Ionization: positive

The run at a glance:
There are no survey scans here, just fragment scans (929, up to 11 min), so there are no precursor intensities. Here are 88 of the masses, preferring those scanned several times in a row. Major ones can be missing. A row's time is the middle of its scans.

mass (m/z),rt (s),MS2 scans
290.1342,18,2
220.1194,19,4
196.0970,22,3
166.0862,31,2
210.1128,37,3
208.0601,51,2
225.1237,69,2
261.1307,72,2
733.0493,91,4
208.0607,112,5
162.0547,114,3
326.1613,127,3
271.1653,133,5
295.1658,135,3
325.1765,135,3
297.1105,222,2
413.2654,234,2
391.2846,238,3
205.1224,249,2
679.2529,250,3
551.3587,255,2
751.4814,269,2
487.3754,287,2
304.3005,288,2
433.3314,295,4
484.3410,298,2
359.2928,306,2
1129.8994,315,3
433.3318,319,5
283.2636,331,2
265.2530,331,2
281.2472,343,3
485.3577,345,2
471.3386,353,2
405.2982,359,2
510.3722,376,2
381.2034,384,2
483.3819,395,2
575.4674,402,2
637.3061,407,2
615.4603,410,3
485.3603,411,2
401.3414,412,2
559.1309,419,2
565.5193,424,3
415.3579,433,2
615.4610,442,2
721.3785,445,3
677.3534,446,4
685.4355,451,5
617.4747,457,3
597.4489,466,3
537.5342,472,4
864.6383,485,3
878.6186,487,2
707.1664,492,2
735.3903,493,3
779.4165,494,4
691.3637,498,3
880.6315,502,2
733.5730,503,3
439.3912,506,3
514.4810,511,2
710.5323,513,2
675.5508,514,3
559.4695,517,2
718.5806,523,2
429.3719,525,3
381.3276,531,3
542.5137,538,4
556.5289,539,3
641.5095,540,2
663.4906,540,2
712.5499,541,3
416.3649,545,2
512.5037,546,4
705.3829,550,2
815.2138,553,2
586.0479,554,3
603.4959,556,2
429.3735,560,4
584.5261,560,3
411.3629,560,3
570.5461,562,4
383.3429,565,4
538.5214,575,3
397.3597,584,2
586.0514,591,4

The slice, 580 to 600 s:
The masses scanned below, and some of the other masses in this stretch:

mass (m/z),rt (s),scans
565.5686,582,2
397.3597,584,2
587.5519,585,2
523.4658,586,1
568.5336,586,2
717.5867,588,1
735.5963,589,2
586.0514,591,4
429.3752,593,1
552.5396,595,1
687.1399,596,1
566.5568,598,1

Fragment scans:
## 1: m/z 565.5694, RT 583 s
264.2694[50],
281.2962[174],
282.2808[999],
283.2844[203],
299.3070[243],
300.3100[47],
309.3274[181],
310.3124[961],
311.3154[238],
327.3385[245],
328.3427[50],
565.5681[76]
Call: Likely N-[2-(hexadecanoylamino)ethyl]octadecanamide, CCCCCCCCCCCCCCCCCC(=O)NCCNC(=O)CCCCCCCCCCCCCCC or a close isomer (C36H72N2O2, [M+H]+). Likely class: Fatty Acyls.

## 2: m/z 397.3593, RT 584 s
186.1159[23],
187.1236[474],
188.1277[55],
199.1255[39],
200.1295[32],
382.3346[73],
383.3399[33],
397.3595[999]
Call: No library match. Tentative formulas, best first: C27H45N2+ 0.42.

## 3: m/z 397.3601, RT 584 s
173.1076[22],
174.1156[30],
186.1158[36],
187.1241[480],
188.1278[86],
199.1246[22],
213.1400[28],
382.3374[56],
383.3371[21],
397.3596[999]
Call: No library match. Tentative formulas, best first: C27H45N2+ 0.09.

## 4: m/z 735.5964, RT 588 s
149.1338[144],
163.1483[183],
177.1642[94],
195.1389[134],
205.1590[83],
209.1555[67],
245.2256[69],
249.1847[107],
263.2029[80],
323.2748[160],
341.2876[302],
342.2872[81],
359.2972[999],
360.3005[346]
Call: Assigned product ions: 359.2972 C24H39O2+, 323.2748 C24H35+, 163.1483 C12H19+, 149.1338 C11H17+. Tentatively CC(CCC(=O)OC1CCC2(C)C(CCC3C2CCC2(C)C(C(C)CCC(=O)O)CCC32)C1)C1CCC2C3CCC4CC(O)CCC4(C)C3CCC12C or a related isomer (C48H78O5, [M+H]+). Likely class: Steroids and steroid derivatives.
Chance of each structure for C48H78O5 [M+H]+: CC(CCC(=O)OC1CCC2(C)C(CCC3C2CCC2(C)C(C(C)CCC(=O)O)CCC32)C1)C1CCC2C3CCC4CC(O)CCC4(C)C3CCC12C: 19%; CC(CCC(=O)OC(=O)CCC(C)C1CCC2C3CCC4CC(O)CCC4(C)C3CCC12C)C1CCC2C3CCC4CC(O)CCC4(C)C3CCC12C: 4%; not listed: 77%

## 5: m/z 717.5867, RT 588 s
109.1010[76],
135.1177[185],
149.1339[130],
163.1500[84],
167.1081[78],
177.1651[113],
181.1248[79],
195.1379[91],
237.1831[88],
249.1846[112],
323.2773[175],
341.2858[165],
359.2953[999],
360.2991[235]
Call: Comes out with scan 4, and together they fit one molecule, C48H78O5, as [M+H]+ there and [M+H-H2O]+ here. That would make the ion C48H77O4+.

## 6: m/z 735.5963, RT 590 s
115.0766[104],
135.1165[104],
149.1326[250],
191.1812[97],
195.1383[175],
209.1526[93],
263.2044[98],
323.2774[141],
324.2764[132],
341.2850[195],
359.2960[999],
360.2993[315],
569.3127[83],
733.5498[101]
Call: Assigned product ions: 359.2960 C24H39O2+, 341.2850 C24H37O+, 195.1383 C12H19O2+, 149.1326 C11H17+, 135.1165 C10H15+, 115.0766 C6H11O2+. Tentatively CC(CCC(=O)OC1CCC2(C)C(CCC3C2CCC2(C)C(C(C)CCC(=O)O)CCC32)C1)C1CCC2C3CCC4CC(O)CCC4(C)C3CCC12C or a related isomer (C48H78O5, [M+H]+).
Chance of each structure for C48H78O5 [M+H]+: CC(CCC(=O)OC1CCC2(C)C(CCC3C2CCC2(C)C(C(C)CCC(=O)O)CCC32)C1)C1CCC2C3CCC4CC(O)CCC4(C)C3CCC12C: 18%; CC(CCC(=O)OC(=O)CCC(C)C1CCC2C3CCC4CC(O)CCC4(C)C3CCC12C)C1CCC2C3CCC4CC(O)CCC4(C)C3CCC12C: 4%; not listed: 78%

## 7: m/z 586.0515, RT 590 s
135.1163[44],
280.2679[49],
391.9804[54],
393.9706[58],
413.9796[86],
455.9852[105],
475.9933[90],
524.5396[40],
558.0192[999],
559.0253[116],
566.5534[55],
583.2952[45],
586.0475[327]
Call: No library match. Tentative formulas, best first: C18H20NO21+ 0.27. Mass differences fit C2H4 to 558.0192.

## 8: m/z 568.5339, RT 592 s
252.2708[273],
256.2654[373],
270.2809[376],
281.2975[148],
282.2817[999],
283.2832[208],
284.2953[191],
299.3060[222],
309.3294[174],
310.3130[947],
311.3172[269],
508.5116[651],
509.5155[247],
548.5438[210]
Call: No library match. Tentative formulas, best first: C35H70NO4+ 0.80. The first would be C35H69NO4 as [M+H]+. Mass differences fit C2H4O2 to 508.5116.

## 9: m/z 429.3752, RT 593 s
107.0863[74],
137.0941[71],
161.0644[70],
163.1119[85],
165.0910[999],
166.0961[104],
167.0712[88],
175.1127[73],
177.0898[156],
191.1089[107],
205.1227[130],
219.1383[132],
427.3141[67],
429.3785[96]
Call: Composition C29H49O2+; not identified further. Likely class: Prenol lipids. This scan alone may not settle the call.
Chance of each structure for C29H48O2 [M+H]+: Cc1c(C)c2c(c(C)c1O)CCC(C)(C=CCC(C)CCCC(C)CCCC(C)C)O2: 21%; not listed: 79%

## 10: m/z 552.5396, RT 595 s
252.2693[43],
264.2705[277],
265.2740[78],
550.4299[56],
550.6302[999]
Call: Assigned product ions: 264.2705 C18H34N+, 252.2693 C17H34N+. Ion formula probably C35H70NO3+. Much of the strong signal is not assigned to this ion.

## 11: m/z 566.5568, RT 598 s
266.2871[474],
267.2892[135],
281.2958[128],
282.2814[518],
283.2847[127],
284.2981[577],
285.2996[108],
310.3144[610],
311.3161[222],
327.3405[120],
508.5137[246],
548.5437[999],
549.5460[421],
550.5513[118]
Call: Tentatively the lipid Cer 36:1;O2 (C36H71NO3, [M+H]+).

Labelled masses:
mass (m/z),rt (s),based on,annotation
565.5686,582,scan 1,"likely N-[2-(hexadecanoylamino)ethyl]octadecanamide or an isomer, C36H72N2O2 [M+H]+, usually a lab contaminant"
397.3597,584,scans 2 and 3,no label
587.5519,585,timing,"probably [M+Na]+ of the molecule that gives 565.5686 (likely N-[2-(hexadecanoylamino)ethyl]octadecanamide or an isomer), usually a lab contaminant"
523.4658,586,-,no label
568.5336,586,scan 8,no label
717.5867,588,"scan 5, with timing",probably [M+H-H2O]+ of the molecule that gives 735.5963 (C48H78O5)
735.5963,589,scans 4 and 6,"tentatively CC(CCC(=O)OC1CCC2(C)C(CCC3C2CCC2(C)C(C(C)CCC(=O)O)CCC32)C1)C1CCC2C3CCC4CC(O)CCC4(C)C3CCC12C or an isomer, C48H78O5 [M+H]+"
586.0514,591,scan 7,no label
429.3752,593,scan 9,probably C29H49O2+
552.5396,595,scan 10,tentatively C35H70NO3+ (the spectrum may be mixed)
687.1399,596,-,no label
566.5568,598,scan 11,"tentatively Cer 36:1;O2, C36H71NO3 [M+H]+"

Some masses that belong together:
- At 582 s, 2 masses probably come from one molecule, likely N-[2-(hexadecanoylamino)ethyl]octadecanamide or an isomer (C36H72N2O2), usually a lab contaminant: 565.5686 [M+H]+ and 587.5519 [M+Na]+.
- At 589 s, 2 masses probably come from one molecule, tentatively CC(CCC(=O)OC1CCC2(C)C(CCC3C2CCC2(C)C(C(C)CCC(=O)O)CCC32)C1)C1CCC2C3CCC4CC(O)CCC4(C)C3CCC12C or an isomer (C48H78O5): 735.5963 [M+H]+ and 717.5867 [M+H-H2O]+.